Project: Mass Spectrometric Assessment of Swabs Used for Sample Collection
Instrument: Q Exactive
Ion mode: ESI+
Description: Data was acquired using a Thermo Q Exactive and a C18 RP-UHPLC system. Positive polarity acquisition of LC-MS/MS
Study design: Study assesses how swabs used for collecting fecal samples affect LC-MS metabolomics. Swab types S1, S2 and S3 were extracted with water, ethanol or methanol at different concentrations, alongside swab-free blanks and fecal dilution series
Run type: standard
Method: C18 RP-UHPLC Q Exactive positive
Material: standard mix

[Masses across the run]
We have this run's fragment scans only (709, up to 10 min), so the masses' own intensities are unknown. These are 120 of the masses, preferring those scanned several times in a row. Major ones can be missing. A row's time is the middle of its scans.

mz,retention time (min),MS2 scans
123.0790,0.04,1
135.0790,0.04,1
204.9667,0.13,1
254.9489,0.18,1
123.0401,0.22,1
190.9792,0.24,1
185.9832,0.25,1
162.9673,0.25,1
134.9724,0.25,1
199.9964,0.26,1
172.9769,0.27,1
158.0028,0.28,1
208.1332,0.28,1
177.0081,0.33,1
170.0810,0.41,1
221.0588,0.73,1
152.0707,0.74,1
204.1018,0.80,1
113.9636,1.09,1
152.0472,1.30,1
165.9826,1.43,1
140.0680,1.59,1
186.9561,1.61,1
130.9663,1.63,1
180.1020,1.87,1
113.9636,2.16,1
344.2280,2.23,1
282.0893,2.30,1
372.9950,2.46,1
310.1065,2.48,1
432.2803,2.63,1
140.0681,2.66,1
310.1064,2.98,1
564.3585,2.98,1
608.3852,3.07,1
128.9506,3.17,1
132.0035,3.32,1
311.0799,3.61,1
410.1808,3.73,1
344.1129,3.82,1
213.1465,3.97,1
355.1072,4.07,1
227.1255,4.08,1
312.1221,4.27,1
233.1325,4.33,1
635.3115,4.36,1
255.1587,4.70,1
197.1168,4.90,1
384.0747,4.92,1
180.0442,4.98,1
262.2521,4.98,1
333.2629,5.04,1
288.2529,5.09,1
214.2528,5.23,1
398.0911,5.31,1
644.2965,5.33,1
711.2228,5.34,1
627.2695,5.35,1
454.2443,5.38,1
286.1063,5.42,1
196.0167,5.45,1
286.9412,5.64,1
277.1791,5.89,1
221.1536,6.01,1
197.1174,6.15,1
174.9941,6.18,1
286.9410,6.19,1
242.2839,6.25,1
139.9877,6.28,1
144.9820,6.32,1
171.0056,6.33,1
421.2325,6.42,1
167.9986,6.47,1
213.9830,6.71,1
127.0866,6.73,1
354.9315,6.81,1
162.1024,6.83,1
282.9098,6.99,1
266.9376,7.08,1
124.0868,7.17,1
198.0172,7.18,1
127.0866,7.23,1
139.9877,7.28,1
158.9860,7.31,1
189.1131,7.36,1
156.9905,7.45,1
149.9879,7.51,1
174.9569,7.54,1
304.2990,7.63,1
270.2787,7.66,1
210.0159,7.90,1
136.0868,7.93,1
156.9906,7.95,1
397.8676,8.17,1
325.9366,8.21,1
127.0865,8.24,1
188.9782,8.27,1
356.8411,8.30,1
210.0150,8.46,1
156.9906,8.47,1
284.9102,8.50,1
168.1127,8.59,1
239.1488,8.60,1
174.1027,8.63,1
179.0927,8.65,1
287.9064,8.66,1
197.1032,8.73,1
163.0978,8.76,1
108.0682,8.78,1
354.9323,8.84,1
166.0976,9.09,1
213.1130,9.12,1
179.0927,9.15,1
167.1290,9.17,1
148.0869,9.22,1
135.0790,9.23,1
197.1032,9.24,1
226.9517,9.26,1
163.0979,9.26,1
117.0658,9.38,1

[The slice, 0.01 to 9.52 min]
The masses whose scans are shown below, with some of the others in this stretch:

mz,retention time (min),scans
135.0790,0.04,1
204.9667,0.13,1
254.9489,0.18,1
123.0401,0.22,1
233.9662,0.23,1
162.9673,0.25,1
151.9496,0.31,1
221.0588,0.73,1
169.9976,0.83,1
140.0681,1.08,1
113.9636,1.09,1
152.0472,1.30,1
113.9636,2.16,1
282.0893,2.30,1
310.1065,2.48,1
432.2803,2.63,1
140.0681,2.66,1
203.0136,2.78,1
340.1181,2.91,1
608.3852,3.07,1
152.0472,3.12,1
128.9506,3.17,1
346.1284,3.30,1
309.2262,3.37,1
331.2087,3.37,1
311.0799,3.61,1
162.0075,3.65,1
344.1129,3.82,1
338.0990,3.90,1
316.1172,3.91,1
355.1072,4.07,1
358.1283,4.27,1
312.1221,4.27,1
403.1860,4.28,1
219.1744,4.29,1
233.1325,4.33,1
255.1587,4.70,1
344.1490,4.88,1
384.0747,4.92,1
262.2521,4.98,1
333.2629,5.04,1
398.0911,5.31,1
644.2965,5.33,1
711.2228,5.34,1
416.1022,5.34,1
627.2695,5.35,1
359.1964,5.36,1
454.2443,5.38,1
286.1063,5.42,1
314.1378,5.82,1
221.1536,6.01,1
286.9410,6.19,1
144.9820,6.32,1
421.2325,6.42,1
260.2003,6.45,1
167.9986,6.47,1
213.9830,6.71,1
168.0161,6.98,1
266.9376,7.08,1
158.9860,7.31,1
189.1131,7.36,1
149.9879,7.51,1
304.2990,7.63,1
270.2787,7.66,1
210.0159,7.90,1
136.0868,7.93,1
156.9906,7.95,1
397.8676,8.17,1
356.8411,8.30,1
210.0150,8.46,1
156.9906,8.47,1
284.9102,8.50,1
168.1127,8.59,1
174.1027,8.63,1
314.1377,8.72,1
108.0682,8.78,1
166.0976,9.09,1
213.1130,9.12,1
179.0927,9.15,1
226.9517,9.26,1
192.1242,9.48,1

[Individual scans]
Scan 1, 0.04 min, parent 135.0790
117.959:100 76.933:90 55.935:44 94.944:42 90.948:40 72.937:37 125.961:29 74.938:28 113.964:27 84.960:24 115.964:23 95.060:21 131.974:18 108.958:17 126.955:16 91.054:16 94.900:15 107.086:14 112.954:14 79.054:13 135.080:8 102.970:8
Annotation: Reads as inorganic or metal-containing ion.

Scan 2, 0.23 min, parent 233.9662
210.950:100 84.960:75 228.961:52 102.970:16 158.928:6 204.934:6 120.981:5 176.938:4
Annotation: Reads as inorganic or metal-containing ion.

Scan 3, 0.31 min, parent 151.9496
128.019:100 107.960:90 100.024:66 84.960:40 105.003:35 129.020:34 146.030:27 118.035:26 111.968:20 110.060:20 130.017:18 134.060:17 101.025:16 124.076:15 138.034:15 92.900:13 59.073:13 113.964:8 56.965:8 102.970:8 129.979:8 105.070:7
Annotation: Precursor loses CO2 to 107.960.

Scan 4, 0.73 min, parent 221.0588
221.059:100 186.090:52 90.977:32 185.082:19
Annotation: C10H10ClN4+; most likely C10H9ClN4 as [M+H]+. No structure assigned.
Possible structures for C10H9ClN4 [M+H]+ (probability):
4-N-(6-chloropyridazin-3-yl)benzene-1,4-diamine, Nc1ccc(Nc2ccc(Cl)nn2)cc1 7%
Nc1ccc(Nc2nccc(Cl)n2)cc1 (in silico) 6%
4-N-(5-chloropyrimidin-2-yl)benzene-1,4-diamine, Nc1ccc(Nc2ncc(Cl)cn2)cc1 6%
something else 81%
Fragment ions:
221.059 C10H10ClN4+ precursor
186.090 C10H10N4+•
185.082 C10H9N4+

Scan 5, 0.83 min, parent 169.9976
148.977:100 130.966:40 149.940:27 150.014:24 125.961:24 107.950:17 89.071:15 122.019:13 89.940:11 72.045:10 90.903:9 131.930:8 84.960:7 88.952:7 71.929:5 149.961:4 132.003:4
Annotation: Reads as inorganic or metal-containing ion.

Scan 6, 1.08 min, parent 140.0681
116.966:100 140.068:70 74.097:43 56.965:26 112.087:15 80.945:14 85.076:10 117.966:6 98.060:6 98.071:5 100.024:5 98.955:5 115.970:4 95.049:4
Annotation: Tentative composition C5H11NNaO2+. This spectrum alone may not be enough to confirm it. Some main peaks are unassigned, so the spectrum may be mixed.

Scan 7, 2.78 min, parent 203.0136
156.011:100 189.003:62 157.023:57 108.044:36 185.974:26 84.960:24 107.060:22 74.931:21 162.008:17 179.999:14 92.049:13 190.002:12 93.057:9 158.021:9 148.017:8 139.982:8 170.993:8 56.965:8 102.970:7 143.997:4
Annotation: No confident match or formula.

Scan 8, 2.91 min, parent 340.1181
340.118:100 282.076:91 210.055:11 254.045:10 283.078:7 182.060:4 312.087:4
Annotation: Tentative composition C19H18NO5+.
Fragment ions:
340.118 C19H18NO5+ precursor
312.087 C17H14NO5+
282.076 C16H12NO4+
254.045 C14H8NO4+
210.055 C13H8NO2+
182.060 C12H8NO+

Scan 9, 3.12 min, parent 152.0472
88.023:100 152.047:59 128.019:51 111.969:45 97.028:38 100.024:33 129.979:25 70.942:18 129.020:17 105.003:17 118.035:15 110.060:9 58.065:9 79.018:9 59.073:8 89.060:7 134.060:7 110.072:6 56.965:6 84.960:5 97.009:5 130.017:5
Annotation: No confident match or formula.

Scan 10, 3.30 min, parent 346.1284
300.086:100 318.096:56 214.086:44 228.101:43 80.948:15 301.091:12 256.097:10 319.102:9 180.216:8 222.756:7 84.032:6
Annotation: Precursor loses C2H4 to 318.096, C2H6O to 300.086, C5H8O4 to 214.086. Ranked ion formulas (unconfirmed): C18H20NO6+, score 0.86. If C18H20NO6+: fragment formulas: 318.096 C16H16NO6+, 300.086 C16H14NO5+, 256.097 C15H14NO3+, 228.101 C14H14NO2+, 214.086 C13H12NO2+.

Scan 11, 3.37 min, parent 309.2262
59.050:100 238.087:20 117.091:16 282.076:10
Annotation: Likely PPG (5), CC(O)COC(C)COC(C)COC(C)COC(C)CO (C15H32O6, [M+H]+).
Possible structures for C15H32O6 [M+H]+ (probability):
PPG (5), CC(O)COC(C)COC(C)COC(C)COC(C)CO 81%
something else 19%
Fragment ions:
117.091 C6H13O2+
59.050 C3H7O+

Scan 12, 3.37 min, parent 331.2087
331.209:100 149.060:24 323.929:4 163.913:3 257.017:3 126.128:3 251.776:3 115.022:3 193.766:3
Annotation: Appears at about the same time as scan 11, and together they fit one molecule, C15H32O6, as [M+H]+ there and [M+Na]+ here. That would make the ion C15H32NaO6+.

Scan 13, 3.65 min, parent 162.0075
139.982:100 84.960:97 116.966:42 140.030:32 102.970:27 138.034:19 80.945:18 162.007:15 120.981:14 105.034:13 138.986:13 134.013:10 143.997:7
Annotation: Reads as inorganic or metal-containing ion.

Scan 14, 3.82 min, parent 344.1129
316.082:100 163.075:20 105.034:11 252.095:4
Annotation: C18H18NO6+; most likely C18H17NO6 as [M+H]+. No structure assigned.
Fragment ions:
316.082 C16H14NO6+
163.075 C10H11O2+
105.034 C7H5O+

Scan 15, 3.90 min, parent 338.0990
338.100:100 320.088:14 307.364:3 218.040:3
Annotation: C17H17NNaO5+; most likely C17H17NO5 as [M+Na]+. No structure assigned. Another ion of the same compound would help confirm this.
Fragment ions:
338.100 C17H17NNaO5+ precursor
320.088 C17H15NNaO4+

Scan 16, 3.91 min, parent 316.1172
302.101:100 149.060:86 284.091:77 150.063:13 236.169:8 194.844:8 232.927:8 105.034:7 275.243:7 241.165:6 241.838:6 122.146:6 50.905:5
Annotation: Appears at about the same time as scan 15, and the two masses fit one molecule, C17H17NO5, as [M+Na]+ there and [M+H]+ here. That would make the ion C17H18NO5+.
Fragment ions:
302.101 C16H16NO5+
284.091 C16H14NO4+
149.060 C9H9O2+
105.034 C7H5O+

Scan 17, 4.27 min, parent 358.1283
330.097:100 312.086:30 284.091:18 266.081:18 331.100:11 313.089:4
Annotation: C19H20NO6+; most likely C19H19NO6 as [M+H]+. No structure assigned.
Possible structures for C19H19NO6 [M+H]+ (probability):
CCOC(=O)c1cn2c(cc1=O)-c1cc3c(cc1CC2)OCC(O)CO3 10%
something else 90%
Fragment ions:
330.097 C17H16NO6+
312.086 C17H14NO5+
284.091 C16H14NO4+
266.081 C16H12NO3+

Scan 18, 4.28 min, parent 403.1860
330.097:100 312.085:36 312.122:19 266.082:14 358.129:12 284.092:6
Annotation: Precursor loses C2H7N to 358.129, C3H9NO2 to 312.122.

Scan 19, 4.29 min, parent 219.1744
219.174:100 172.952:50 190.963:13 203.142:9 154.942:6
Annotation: Tentative composition C15H23O+.

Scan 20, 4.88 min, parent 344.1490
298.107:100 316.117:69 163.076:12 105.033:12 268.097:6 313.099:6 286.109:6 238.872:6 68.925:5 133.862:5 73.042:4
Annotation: C19H22NO5+; most likely C19H21NO5 as [M+H]+. No structure assigned.
Fragment ions:
316.117 C17H18NO5+
298.107 C17H16NO4+
286.109 C16H16NO4+
268.097 C16H14NO3+
163.076 C10H11O2+
105.033 C7H5O+

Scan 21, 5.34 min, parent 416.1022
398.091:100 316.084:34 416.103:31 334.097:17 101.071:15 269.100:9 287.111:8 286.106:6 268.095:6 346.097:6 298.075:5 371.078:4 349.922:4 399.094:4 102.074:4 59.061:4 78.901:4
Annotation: Precursor loses H2O to 398.091.

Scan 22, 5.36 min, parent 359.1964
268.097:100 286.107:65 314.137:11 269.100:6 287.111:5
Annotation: Tentative composition C20H27N2O4+. Some main peaks are unassigned, so the spectrum may be mixed.

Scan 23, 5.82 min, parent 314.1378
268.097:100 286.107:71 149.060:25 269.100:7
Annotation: [M+H]+ of C18H19NO4; probably Coumarin 314, CCOC(=O)c1cc2cc3c4c(c2oc1=O)CCCN4CCC3 or a near isomer. Class: Coumarins and derivatives.
Possible structures for C18H19NO4 [M+H]+ (probability):
Coumarin 314, CCOC(=O)c1cc2cc3c4c(c2oc1=O)CCCN4CCC3 48%
something else 52%
Fragment ions:
286.107 C16H16NO4+
268.097 C16H14NO3+
149.060 C9H9O2+

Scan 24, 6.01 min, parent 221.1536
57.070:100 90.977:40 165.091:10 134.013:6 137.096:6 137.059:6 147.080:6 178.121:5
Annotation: Likely 2,6-Di-tert-butyl-1,4-benzoquinone, CC(C)(C)C1=CC(=O)C=C(C(C)(C)C)C1=O (C14H20O2, [M+H]+). Class: Prenol lipids.
Possible structures for C14H20O2 [M+H]+ (probability):
2,6-Di-tert-butyl-1,4-benzoquinone, CC(C)(C)C1=CC(=O)C=C(C(C)(C)C)C1=O 80%
CC(C)(C)C1=CC(=O)C(C(C)(C)C)=CC1=O 8%
something else 12%
Fragment ions:
165.091 C10H13O2+ (piece *C1=CC(=O)C=C(C(C)(C)C)C1=O)
147.080 C10H11O+
137.096 C9H13O+
137.059 C8H9O2+
57.070 C4H9+ (piece *C(C)(C)C)

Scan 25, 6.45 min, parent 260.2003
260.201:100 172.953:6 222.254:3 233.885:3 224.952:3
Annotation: Tentative composition C17H26NO+.

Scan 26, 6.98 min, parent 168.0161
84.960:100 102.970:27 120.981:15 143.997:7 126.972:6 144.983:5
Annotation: Reads as inorganic or metal-containing ion.

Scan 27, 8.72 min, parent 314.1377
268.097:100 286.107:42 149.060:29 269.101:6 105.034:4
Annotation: [M+H]+ of C18H19NO4; probably Coumarin 314, CCOC(=O)c1cc2cc3c4c(c2oc1=O)CCCN4CCC3 or a near isomer.
Possible structures for C18H19NO4 [M+H]+ (probability):
Coumarin 314, CCOC(=O)c1cc2cc3c4c(c2oc1=O)CCCN4CCC3 48%
something else 52%
Fragment ions:
286.107 C16H16NO4+
268.097 C16H14NO3+
149.060 C9H9O2+
105.034 C7H5O+

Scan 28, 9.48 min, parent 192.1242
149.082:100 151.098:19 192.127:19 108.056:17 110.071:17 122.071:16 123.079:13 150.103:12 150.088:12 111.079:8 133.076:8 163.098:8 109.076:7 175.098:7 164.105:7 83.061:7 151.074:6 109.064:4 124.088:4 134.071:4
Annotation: Tentative composition C9H14N5+.
Fragment ions:
192.127 C9H14N5+ precursor
175.098 C9H11N4+
163.098 C8H11N4+
151.098 C7H11N4+
150.103 C8H12N3+
149.082 C7H9N4+
134.071 C7H8N3+
133.076 C8H9N2+
124.088 C6H10N3+
123.079 C6H9N3+•
122.071 C6H8N3+
110.071 C5H8N3+
109.076 C6H9N2+
108.056 C5H6N3+
83.061 C4H7N2+

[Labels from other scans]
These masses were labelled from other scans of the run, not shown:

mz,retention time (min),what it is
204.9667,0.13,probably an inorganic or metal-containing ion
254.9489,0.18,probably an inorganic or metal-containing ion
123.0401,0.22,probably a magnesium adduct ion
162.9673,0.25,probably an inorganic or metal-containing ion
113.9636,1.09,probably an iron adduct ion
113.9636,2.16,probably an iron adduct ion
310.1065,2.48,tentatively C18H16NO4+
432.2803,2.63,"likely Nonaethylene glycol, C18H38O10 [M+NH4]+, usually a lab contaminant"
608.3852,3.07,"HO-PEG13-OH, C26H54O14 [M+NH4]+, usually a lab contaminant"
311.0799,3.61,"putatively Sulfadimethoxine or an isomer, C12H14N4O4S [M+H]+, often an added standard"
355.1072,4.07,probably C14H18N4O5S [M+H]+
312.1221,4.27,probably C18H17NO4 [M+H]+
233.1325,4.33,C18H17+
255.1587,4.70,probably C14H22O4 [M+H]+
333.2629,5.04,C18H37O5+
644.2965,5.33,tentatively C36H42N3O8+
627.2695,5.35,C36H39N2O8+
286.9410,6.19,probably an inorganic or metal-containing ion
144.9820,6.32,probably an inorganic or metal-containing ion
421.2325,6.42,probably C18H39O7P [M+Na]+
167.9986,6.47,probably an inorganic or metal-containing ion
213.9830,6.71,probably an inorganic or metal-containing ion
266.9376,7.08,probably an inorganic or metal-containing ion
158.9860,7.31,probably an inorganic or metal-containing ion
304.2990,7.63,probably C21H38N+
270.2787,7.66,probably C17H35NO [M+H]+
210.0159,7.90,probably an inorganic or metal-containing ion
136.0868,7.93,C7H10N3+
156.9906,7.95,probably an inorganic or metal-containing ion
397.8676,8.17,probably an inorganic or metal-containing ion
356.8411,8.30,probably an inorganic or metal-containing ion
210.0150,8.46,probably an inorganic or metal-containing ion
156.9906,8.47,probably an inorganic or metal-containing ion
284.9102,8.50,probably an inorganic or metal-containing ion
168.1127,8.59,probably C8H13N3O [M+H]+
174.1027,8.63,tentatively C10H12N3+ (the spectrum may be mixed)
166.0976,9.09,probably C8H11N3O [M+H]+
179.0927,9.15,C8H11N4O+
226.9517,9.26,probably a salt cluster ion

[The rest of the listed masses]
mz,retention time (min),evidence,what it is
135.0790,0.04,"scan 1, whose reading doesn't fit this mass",not assigned
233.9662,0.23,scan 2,probably an inorganic or metal-containing ion
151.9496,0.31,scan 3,not assigned
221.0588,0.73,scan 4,probably C10H9ClN4 [M+H]+
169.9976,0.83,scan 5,probably an inorganic or metal-containing ion
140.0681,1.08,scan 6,tentatively C5H11NNaO2+ (the spectrum may be mixed)
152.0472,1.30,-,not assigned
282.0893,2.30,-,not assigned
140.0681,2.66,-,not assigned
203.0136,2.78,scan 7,not assigned
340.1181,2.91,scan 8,tentatively C19H18NO5+
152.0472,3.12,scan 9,not assigned
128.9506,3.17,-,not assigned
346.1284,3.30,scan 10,not assigned
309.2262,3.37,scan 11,"likely PPG (5), C15H32O6 [M+H]+, usually a lab contaminant"
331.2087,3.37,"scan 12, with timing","probably [M+Na]+ of the molecule that gives 309.2262 (likely PPG (5)), usually a lab contaminant"
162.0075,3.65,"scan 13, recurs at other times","probably an inorganic or metal-containing ion (perhaps background, or a peak's tail)"
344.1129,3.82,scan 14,probably C18H17NO6 [M+H]+
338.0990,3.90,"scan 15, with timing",probably [M+Na]+ of the molecule that gives 316.1172 (C17H17NO5)
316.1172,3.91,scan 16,probably C17H17NO5 [M+H]+
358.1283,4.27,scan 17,probably C19H19NO6 [M+H]+
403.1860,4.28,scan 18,not assigned
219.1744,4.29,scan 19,tentatively C15H23O+
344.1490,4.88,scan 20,probably C19H21NO5 [M+H]+
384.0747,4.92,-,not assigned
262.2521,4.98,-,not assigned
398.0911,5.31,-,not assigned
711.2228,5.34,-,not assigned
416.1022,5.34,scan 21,not assigned
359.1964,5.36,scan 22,tentatively C20H27N2O4+ (the spectrum may be mixed)
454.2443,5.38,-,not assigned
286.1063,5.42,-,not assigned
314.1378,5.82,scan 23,"likely Coumarin 314 or an isomer, C18H19NO4 [M+H]+, usually a lab contaminant"
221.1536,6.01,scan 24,"likely 2,6-Di-tert-butyl-1,4-benzoquinone, C14H20O2 [M+H]+, usually a lab contaminant"
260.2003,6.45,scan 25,tentatively C17H26NO+
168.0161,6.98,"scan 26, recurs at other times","probably an inorganic or metal-containing ion (perhaps background, or a peak's tail)"
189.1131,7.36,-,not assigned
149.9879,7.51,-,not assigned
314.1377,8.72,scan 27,"likely Coumarin 314 or an isomer, C18H19NO4 [M+H]+, usually a lab contaminant"
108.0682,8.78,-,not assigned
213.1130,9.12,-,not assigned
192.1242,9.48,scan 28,tentatively C9H14N5+

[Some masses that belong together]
- At 3.37 min, 2 masses probably come from one molecule, likely PPG (5) (C15H32O6), usually a lab contaminant: 309.2262 [M+H]+ and 331.2087 [M+Na]+.
- At 3.91 min, 2 masses probably come from one molecule, C17H17NO5: 316.1172 [M+H]+ and 338.0990 [M+Na]+.